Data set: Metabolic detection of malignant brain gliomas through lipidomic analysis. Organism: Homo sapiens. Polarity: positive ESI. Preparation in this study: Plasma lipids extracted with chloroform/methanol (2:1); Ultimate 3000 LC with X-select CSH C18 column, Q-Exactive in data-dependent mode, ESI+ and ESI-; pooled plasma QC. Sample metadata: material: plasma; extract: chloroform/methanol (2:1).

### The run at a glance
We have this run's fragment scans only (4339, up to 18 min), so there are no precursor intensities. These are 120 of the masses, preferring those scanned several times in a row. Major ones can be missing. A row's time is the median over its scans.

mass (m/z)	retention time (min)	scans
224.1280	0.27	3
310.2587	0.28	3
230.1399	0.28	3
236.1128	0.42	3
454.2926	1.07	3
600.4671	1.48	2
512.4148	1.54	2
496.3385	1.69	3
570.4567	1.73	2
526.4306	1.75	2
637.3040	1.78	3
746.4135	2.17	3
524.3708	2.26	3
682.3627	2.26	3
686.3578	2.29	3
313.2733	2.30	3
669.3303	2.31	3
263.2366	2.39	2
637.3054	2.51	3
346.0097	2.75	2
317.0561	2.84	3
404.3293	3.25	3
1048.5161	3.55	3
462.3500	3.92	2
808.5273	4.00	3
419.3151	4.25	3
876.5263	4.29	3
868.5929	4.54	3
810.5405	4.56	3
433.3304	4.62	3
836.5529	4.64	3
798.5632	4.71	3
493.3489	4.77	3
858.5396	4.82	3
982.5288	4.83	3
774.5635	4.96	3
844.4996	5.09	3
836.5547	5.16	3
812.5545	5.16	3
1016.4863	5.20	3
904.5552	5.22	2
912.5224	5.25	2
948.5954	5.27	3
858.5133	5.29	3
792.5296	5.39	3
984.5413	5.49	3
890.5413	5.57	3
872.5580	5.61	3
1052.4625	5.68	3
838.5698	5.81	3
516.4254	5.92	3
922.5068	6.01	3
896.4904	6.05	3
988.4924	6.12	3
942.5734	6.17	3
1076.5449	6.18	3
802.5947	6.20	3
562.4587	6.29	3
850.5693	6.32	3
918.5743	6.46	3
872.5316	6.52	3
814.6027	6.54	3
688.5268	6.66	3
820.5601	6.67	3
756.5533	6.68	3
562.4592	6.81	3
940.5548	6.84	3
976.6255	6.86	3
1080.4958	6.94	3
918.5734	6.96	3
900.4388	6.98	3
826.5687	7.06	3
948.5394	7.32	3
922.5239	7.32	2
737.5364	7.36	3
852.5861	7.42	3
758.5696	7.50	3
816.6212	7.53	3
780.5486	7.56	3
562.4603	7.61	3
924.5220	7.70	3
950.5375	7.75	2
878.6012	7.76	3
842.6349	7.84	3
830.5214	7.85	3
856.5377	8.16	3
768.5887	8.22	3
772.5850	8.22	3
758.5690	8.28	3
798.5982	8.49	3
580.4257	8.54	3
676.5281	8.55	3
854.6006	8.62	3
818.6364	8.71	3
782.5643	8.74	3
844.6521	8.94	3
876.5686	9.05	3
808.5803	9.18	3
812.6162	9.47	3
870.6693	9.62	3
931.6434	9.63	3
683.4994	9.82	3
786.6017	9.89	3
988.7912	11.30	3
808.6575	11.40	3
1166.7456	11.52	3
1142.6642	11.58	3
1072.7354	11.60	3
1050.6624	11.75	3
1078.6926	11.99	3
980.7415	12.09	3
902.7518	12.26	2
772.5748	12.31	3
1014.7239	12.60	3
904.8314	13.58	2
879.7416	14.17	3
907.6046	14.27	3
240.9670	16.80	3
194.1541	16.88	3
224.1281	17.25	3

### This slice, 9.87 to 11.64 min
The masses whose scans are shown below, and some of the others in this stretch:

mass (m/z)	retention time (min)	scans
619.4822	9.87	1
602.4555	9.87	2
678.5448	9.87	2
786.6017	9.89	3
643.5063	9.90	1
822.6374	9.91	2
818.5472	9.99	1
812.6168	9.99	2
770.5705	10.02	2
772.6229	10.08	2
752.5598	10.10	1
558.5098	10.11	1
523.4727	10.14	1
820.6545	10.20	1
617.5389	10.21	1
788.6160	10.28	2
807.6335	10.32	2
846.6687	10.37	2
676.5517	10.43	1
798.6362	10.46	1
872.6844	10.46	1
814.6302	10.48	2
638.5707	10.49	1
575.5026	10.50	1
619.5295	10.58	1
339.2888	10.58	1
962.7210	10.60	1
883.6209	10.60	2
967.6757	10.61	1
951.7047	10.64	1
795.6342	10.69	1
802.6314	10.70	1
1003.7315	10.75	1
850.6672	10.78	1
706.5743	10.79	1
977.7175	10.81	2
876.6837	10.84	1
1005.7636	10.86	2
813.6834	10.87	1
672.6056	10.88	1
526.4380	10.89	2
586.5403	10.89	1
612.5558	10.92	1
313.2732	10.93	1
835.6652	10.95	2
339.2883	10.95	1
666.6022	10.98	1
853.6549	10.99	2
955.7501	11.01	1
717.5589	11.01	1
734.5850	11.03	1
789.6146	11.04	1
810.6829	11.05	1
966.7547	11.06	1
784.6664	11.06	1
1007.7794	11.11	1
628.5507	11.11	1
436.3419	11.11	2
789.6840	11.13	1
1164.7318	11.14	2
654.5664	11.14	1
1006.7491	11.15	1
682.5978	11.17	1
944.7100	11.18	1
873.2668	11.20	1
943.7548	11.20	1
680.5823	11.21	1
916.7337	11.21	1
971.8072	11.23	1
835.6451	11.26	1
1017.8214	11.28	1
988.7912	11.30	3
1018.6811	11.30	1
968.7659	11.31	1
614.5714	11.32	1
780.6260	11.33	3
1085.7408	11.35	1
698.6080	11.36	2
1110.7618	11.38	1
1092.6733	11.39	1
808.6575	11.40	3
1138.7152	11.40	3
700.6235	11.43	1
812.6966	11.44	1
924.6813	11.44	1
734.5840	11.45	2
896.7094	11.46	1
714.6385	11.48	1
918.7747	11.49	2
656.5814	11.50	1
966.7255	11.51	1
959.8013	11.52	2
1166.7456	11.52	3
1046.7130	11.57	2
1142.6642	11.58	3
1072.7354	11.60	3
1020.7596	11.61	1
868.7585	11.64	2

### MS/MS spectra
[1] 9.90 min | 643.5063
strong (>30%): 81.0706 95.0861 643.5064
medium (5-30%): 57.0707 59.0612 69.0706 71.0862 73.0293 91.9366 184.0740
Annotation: Formula candidates: C39H67N2O5+, score 0.14. Small ions: 95.0861 C7H11+, 81.0706 C6H9+, 73.0293 C3H5O2+, 71.0862 C5H11+, 69.0706 C5H9+, 59.0612 C2H7N2+, 57.0707 C4H9+.

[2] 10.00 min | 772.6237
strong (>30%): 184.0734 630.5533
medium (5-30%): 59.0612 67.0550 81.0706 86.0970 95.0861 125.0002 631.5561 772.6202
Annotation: Level 3: PC O-36:2 | C44H86NO7P | [M+H]+. Only the total of carbons and double bonds is known.
Peak formulas, by exact mass:
67.0550 = C5H7+
81.0706 = C6H9+
86.0970 = C5H12N+
95.0861 = C7H11+
125.0002 = C2H6O4P+
772.6202 = C44H87NO7P+ precursor

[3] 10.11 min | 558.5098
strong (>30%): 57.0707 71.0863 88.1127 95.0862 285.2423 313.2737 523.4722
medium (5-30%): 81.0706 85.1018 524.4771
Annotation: Composition C33H68NO5+; not identified further. Estimated probability 1.00. Class: Glycerolipids.
Peak formulas, by exact mass:
57.0707 = C4H9+
71.0863 = C5H11+
81.0706 = C6H9+
85.1018 = C6H13+
95.0862 = C7H11+
285.2423 = C17H33O3+
313.2737 = C19H37O3+
523.4722 = C33H63O4+ (loss of H2O + NH3)

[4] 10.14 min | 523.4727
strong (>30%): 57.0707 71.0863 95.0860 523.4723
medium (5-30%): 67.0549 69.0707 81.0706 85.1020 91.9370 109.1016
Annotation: C33H63O4+; most likely C33H64O5 as [M+H-H2O]+. No structure assigned. Estimated probability 0.91. Class: Glycerolipids.
Peak formulas, by exact mass:
57.0707 = C4H9+
67.0549 = C5H7+
69.0707 = C5H9+
71.0863 = C5H11+
81.0706 = C6H9+
85.1020 = C6H13+
95.0860 = C7H11+
109.1016 = C8H13+
523.4723 = C33H63O4+ precursor

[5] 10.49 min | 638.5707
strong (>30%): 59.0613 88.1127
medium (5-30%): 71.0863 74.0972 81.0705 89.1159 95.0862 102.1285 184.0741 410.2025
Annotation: Composition C39H76NO5+; not identified further. Estimated probability 0.95. Class: Glycerolipids.
Peak formulas, by exact mass:
71.0863 = C5H11+
81.0705 = C6H9+
95.0862 = C7H11+

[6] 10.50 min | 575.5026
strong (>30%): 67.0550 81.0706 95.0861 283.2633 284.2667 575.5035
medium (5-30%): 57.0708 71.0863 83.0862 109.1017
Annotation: Tentative composition C37H67O4+. This spectrum alone may not be enough to confirm it. Estimated probability 0.58.
Peak formulas, by exact mass:
57.0708 = C4H9+
67.0550 = C5H7+
71.0863 = C5H11+
81.0706 = C6H9+
83.0862 = C6H11+
95.0861 = C7H11+
109.1017 = C8H13+
283.2633 = C18H35O2+
575.5035 = C37H67O4+ precursor

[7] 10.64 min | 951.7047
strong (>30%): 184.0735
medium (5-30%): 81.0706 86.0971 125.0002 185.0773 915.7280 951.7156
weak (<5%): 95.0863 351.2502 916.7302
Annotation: Losses from the precursor: HCl to 915.7280. Small ions: 86.0971 C5H12N+, 81.0706 C6H9+.

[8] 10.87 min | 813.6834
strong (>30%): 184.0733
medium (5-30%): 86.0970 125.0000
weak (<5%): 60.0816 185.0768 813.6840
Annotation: Lipid: SM 42:2;O2 (C47H93N2O6P, [M+H]+).
Peak formulas, by exact mass:
86.0970 = C5H12N+
125.0000 = C2H6O4P+
813.6840 = C47H94N2O6P+ precursor

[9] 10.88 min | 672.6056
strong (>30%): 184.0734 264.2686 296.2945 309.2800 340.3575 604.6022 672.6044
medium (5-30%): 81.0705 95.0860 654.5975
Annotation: Formula candidates: C40H83NO4P+, score 0.32. Losses from the precursor: H2O to 654.5975. Small ions: 95.0860 C7H11+, 81.0705 C6H9+.

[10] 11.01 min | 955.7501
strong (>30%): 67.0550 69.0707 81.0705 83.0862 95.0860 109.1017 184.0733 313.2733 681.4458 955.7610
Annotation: Small ions: 109.1017 C8H13+, 95.0860 C7H11+, 83.0862 C6H11+, 81.0705 C6H9+, 69.0707 C5H9+, 67.0550 C5H7+.

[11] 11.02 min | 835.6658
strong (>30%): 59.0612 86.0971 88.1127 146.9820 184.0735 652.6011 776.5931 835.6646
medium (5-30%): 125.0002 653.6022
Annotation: Elutes with scan 8, and the two masses fit one molecule, C47H93N2O6P, as [M+H]+ there and [M+Na]+ here. So this ion is probably C47H93N2NaO6P+.
Peak formulas, by exact mass:
59.0612 = C2H7N2+
86.0971 = C5H12N+
88.1127 = C5H14N+
146.9820 = C2H5NaO4P+
776.5931 = C44H84NNaO6P+ (loss of C3H9N)
835.6646 = C47H93N2NaO6P+ precursor

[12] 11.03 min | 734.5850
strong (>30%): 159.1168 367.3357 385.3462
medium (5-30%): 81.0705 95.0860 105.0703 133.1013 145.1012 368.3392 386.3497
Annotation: Formula candidates: C51H76NO2+, score 0.20. Small ions: 159.1168 C12H15+, 145.1012 C11H13+, 133.1013 C10H13+, 105.0703 C8H9+, 95.0860 C7H11+, 81.0705 C6H9+.

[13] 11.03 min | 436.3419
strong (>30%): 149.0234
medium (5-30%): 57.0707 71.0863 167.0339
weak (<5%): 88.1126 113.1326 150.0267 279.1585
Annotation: C26H46NO4+; most likely C26H42O4 as [M+NH4]+. No structure assigned. Estimated probability 0.93. Class: Benzene and substituted derivatives.
Structure candidates for C26H42O4 [M+NH4]+, most likely first:
Dinonyl phthalate, CCCCCCCCCOC(=O)c1ccccc1C(=O)OCCCCCCCCC: 11%
Octyl decyl phthalate, CCCCCCCCCCOC(=O)c1ccccc1C(=O)OCCCCCCCC: 5%
1-O-heptyl 2-O-undecyl benzene-1,2-dicarboxylate, CCCCCCCCCCCOC(=O)c1ccccc1C(=O)OCCCCCCC: 4%
bis(2-ethylheptyl) benzene-1,2-dicarboxylate, CCCCCC(CC)COC(=O)c1ccccc1C(=O)OCC(CC)CCCCC: 3%
something else: 77%
Peak formulas, by exact mass:
57.0707 = C4H9+
71.0863 = C5H11+
149.0234 = C8H5O3+
167.0339 = C8H7O4+
279.1585 = C16H23O4+

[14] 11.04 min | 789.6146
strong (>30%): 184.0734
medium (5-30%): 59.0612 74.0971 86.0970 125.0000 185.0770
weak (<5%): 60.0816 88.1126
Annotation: Small ions: 86.0970 C5H12N+, 74.0971 C4H12N+, 59.0612 C2H7N2+.

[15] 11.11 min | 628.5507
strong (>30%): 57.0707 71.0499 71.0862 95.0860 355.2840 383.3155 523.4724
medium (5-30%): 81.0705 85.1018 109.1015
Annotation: C37H74NO6+; most likely C37H70O6 as [M+NH4]+. No structure assigned. Estimated probability 0.98. Class: Glycerolipids.
Peak formulas, by exact mass:
57.0707 = C4H9+
71.0499 = C4H7O+
71.0862 = C5H11+
81.0705 = C6H9+
85.1018 = C6H13+
95.0860 = C7H11+
109.1015 = C8H13+
355.2840 = C21H39O4+
383.3155 = C23H43O4+
523.4724 = C33H63O4+

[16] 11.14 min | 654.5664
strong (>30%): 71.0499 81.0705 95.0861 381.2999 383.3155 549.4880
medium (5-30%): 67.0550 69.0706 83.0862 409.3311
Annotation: C39H76NO6+; most likely C39H72O6 as [M+NH4]+. No structure assigned. Estimated probability 0.97. Class: Glycerolipids.
Peak formulas, by exact mass:
67.0550 = C5H7+
69.0706 = C5H9+
71.0499 = C4H7O+
81.0705 = C6H9+
83.0862 = C6H11+
95.0861 = C7H11+
381.2999 = C23H41O4+
383.3155 = C23H43O4+
409.3311 = C25H45O4+
549.4880 = C35H65O4+

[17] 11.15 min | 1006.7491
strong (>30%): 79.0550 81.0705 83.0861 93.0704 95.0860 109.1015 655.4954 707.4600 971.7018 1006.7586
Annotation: Small ions: 109.1015 C8H13+, 95.0860 C7H11+, 93.0704 C7H9+, 83.0861 C6H11+, 81.0705 C6H9+, 79.0550 C6H7+.

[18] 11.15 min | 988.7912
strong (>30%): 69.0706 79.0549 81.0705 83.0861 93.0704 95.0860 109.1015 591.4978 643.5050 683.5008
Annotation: Small ions: 109.1015 C8H13+, 95.0860 C7H11+, 93.0704 C7H9+, 83.0861 C6H11+, 81.0705 C6H9+, 79.0549 C6H7+, 69.0706 C5H9+.

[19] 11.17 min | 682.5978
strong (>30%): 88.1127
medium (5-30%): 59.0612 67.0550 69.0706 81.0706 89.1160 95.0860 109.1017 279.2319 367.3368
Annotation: Tentative composition C41H80NO6+. Estimated probability 0.55.
Peak formulas, by exact mass:
67.0550 = C5H7+
69.0706 = C5H9+
81.0706 = C6H9+
95.0860 = C7H11+
109.1017 = C8H13+
279.2319 = C18H31O2+
367.3368 = C27H43+

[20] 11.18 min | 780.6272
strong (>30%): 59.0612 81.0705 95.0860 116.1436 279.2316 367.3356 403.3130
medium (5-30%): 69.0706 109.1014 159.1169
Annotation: Small ions: 159.1169 C12H15+, 116.1436 C7H18N+, 109.1014 C8H13+, 95.0860 C7H11+, 81.0705 C6H9+, 69.0706 C5H9+, 59.0612 C2H7N2+.

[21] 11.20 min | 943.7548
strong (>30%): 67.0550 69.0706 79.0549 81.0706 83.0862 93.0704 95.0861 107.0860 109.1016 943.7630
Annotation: Small ions: 109.1016 C8H13+, 107.0860 C8H11+, 95.0861 C7H11+, 93.0704 C7H9+, 83.0862 C6H11+, 81.0706 C6H9+, 79.0549 C6H7+, 69.0706 C5H9+, 67.0550 C5H7+.

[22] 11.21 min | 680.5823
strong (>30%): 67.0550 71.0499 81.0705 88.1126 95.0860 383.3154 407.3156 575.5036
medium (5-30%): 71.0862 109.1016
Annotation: Composition C41H78NO6+; not identified further. Estimated probability 0.99. Class: Glycerolipids.
Peak formulas, by exact mass:
67.0550 = C5H7+
71.0499 = C4H7O+
71.0862 = C5H11+
81.0705 = C6H9+
95.0860 = C7H11+
109.1016 = C8H13+
383.3154 = C23H43O4+
407.3156 = C25H43O4+
575.5036 = C37H67O4+

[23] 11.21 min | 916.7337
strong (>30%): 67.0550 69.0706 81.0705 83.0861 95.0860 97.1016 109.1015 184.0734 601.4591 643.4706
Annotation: Small ions: 109.1015 C8H13+, 97.1016 C7H13+, 95.0860 C7H11+, 83.0861 C6H11+, 81.0705 C6H9+, 69.0706 C5H9+, 67.0550 C5H7+.

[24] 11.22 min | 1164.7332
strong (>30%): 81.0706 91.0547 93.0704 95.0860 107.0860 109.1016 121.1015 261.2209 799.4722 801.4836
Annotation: Small ions: 121.1015 C9H13+, 109.1016 C8H13+, 107.0860 C8H11+, 95.0860 C7H11+, 93.0704 C7H9+, 91.0547 C7H7+, 81.0706 C6H9+. Possible markers: 91.0547 (benzyl or tropylium).

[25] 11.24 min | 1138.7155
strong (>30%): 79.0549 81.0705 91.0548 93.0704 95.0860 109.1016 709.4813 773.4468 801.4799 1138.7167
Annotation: Small ions: 109.1016 C8H13+, 95.0860 C7H11+, 93.0704 C7H9+, 91.0548 C7H7+, 81.0705 C6H9+, 79.0549 C6H7+. Possible markers: 91.0548 (benzyl or tropylium).

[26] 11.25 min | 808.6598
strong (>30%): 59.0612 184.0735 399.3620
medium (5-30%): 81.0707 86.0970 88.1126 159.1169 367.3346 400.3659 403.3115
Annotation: Small ions: 159.1169 C12H15+, 88.1126 C5H14N+, 86.0970 C5H12N+, 81.0707 C6H9+, 59.0612 C2H7N2+.

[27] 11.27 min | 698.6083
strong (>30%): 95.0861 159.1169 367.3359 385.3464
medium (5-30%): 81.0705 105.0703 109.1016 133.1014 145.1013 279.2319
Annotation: C45H80NO4+; most likely C45H76O4 as [M+NH4]+. No structure assigned. Estimated probability 0.80. Class: Steroids and steroid derivatives.
Peak formulas, by exact mass:
81.0705 = C6H9+
95.0861 = C7H11+
105.0703 = C8H9+
109.1016 = C8H13+
133.1014 = C10H13+
145.1013 = C11H13+
159.1169 = C12H15+
279.2319 = C18H31O2+
367.3359 = C27H43+
385.3464 = C27H45O+

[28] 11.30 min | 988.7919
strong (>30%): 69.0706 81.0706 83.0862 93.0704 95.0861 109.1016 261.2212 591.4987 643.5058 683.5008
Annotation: Small ions: 109.1016 C8H13+, 95.0861 C7H11+, 93.0704 C7H9+, 83.0862 C6H11+, 81.0706 C6H9+, 69.0706 C5H9+.

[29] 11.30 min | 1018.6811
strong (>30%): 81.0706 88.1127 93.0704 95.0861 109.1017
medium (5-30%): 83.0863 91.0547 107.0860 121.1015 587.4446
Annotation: Small ions: 121.1015 C9H13+, 109.1017 C8H13+, 107.0860 C8H11+, 95.0861 C7H11+, 93.0704 C7H9+, 91.0547 C7H7+, 88.1127 C5H14N+, 83.0863 C6H11+, 81.0706 C6H9+. Possible markers: 91.0547 (benzyl or tropylium).

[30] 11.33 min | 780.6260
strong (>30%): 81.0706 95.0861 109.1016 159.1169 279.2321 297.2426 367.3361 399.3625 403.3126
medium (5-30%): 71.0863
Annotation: Small ions: 159.1169 C12H15+, 109.1016 C8H13+, 95.0861 C7H11+, 81.0706 C6H9+, 71.0863 C5H11+.

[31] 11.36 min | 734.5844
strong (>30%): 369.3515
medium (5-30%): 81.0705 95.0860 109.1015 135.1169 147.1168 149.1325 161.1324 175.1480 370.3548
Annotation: Tentative composition C42H81NNaO7+. Another ion of the same compound would help confirm this. Estimated probability 0.87.
Peak formulas, by exact mass:
81.0705 = C6H9+
95.0860 = C7H11+
109.1015 = C8H13+
135.1169 = C10H15+
147.1168 = C11H15+
149.1325 = C11H17+
161.1324 = C12H17+
175.1480 = C13H19+

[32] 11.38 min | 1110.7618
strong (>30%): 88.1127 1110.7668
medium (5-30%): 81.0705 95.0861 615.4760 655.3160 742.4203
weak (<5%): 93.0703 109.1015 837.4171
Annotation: Small ions: 95.0861 C7H11+, 88.1127 C5H14N+, 81.0705 C6H9+.

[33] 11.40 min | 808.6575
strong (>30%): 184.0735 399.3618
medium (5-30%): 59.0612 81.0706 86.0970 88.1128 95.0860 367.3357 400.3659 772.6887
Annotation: Small ions: 95.0860 C7H11+, 88.1128 C5H14N+, 86.0970 C5H12N+, 81.0706 C6H9+, 59.0612 C2H7N2+.

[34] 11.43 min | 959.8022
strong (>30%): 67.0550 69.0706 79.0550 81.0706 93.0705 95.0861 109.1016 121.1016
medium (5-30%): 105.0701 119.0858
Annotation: Tentative composition C58H107N2O8+. Another ion of the same compound would help confirm this. Estimated probability 0.89.
Peak formulas, by exact mass:
67.0550 = C5H7+
69.0706 = C5H9+
79.0550 = C6H7+
81.0706 = C6H9+
93.0705 = C7H9+
95.0861 = C7H11+
105.0701 = C8H9+
109.1016 = C8H13+
119.0858 = C9H11+
121.1016 = C9H13+

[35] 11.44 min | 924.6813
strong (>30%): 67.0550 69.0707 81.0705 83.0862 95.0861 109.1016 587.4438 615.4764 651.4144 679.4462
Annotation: Small ions: 109.1016 C8H13+, 95.0861 C7H11+, 83.0862 C6H11+, 81.0705 C6H9+, 69.0707 C5H9+, 67.0550 C5H7+.

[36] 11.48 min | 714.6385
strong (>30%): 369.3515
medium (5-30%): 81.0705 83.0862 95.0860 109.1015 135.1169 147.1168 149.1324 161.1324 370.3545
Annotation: Tentative composition C46H84NO4+. Estimated probability 0.76.
Peak formulas, by exact mass:
81.0705 = C6H9+
83.0862 = C6H11+
95.0860 = C7H11+
109.1015 = C8H13+
135.1169 = C10H15+
147.1168 = C11H15+
149.1324 = C11H17+
161.1324 = C12H17+
369.3515 = C27H45+

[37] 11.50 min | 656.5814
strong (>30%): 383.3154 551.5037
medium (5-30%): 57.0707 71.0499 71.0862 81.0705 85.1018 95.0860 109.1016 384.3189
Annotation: C39H78NO6+; most likely C39H74O6 as [M+NH4]+. No structure assigned. Estimated probability 1.00. Class: Glycerolipids.
Peak formulas, by exact mass:
57.0707 = C4H9+
71.0499 = C4H7O+
71.0862 = C5H11+
81.0705 = C6H9+
85.1018 = C6H13+
95.0860 = C7H11+
109.1016 = C8H13+
383.3154 = C23H43O4+
551.5037 = C35H67O4+

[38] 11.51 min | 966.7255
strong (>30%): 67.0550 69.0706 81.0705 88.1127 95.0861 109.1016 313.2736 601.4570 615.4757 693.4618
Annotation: Small ions: 109.1016 C8H13+, 95.0861 C7H11+, 88.1127 C5H14N+, 81.0705 C6H9+, 69.0706 C5H9+, 67.0550 C5H7+.

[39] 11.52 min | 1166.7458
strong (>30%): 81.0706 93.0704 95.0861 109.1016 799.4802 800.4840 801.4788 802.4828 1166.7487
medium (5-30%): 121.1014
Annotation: Small ions: 121.1014 C9H13+, 109.1016 C8H13+, 95.0861 C7H11+, 93.0704 C7H9+, 81.0706 C6H9+.

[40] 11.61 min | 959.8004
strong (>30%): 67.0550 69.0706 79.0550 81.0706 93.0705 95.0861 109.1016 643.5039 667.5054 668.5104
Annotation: Tentative composition C58H107N2O8+. Another ion of the same compound would help confirm this. Estimated probability 0.86.
Peak formulas, by exact mass:
67.0550 = C5H7+
69.0706 = C5H9+
79.0550 = C6H7+
81.0706 = C6H9+
93.0705 = C7H9+
95.0861 = C7H11+
109.1016 = C8H13+
667.5054 = C38H69NO8+•
668.5104 = C38H70NO8+

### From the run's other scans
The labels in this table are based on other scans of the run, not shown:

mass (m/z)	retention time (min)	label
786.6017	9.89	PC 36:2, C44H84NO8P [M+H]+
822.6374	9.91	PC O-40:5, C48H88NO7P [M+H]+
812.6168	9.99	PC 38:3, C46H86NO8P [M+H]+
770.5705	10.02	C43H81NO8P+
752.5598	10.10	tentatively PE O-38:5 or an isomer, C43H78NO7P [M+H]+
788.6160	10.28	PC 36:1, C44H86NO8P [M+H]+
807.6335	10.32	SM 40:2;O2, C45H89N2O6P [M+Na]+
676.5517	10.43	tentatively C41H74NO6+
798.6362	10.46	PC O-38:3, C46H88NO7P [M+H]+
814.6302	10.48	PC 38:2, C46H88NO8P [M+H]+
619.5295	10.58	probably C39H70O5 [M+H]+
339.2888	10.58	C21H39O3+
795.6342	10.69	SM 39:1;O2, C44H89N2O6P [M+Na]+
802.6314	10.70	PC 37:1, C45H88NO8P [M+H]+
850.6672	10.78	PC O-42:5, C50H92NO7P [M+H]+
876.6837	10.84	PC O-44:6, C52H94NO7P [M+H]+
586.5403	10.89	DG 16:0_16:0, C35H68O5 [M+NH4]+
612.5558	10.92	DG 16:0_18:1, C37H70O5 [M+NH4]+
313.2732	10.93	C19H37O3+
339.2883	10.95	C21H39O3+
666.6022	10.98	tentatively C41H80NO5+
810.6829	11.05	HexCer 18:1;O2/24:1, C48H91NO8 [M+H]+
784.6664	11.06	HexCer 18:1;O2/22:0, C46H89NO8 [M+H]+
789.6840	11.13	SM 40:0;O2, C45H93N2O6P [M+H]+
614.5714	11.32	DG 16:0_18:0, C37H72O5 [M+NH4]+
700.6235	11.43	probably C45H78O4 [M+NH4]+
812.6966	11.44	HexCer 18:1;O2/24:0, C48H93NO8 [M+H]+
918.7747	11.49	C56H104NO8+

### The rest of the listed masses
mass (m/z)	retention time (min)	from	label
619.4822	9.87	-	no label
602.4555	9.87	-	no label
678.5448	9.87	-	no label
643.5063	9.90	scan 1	no label
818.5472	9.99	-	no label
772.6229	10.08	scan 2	PC O-36:2, C44H86NO7P [M+H]+
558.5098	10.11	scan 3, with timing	probably [M+NH4]+ of the molecule that gives 523.4727 (C33H64O5)
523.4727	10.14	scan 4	probably C33H64O5 [M+H-H2O]+
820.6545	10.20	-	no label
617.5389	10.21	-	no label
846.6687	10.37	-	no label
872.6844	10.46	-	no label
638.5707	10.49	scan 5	C39H76NO5+
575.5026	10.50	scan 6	tentatively C37H67O4+
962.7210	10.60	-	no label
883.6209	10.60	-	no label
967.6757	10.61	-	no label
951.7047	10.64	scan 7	no label
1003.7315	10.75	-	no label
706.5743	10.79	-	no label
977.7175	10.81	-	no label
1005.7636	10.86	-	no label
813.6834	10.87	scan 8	SM 42:2;O2, C47H93N2O6P [M+H]+
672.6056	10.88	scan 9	no label
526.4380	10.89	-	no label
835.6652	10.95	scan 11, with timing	probably [M+Na]+ of the molecule that gives 813.6834 (SM 42:2;O2)
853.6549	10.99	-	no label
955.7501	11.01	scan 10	no label
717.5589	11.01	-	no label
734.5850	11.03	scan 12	no label
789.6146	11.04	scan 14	no label
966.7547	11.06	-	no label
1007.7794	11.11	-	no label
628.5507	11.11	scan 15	probably C37H70O6 [M+NH4]+
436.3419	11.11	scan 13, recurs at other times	probably C26H42O4 [M+NH4]+ (perhaps background, or a peak's tail)
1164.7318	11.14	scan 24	no label
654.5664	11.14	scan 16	probably C39H72O6 [M+NH4]+
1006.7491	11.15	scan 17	no label
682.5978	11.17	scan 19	tentatively C41H80NO6+
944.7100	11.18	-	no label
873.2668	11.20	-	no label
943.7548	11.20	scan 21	no label
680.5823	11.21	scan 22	C41H78NO6+
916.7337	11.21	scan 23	no label
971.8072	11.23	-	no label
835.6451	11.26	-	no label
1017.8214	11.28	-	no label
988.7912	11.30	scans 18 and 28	no label
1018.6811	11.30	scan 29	no label
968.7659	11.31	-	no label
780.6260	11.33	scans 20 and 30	no label
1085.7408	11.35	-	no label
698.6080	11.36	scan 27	probably C45H76O4 [M+NH4]+
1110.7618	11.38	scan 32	no label
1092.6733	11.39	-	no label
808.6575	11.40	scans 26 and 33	no label
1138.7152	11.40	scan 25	no label
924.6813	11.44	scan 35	no label
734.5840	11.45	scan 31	tentatively C42H81NNaO7+
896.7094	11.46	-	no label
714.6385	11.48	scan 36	tentatively C46H84NO4+
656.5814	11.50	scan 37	probably C39H74O6 [M+NH4]+
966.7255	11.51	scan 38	no label
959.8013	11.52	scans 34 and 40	tentatively C58H107N2O8+
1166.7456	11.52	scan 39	no label
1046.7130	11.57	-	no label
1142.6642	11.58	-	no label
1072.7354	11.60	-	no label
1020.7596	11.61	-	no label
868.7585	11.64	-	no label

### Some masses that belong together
- At 10.14 min, 2 masses probably come from one molecule, C33H64O5: 523.4727 [M+H-H2O]+ and 558.5098 [M+NH4]+.
- At 10.87 min, 2 masses probably come from one molecule, SM 42:2;O2 (C47H93N2O6P): 813.6834 [M+H]+ and 835.6652 [M+Na]+.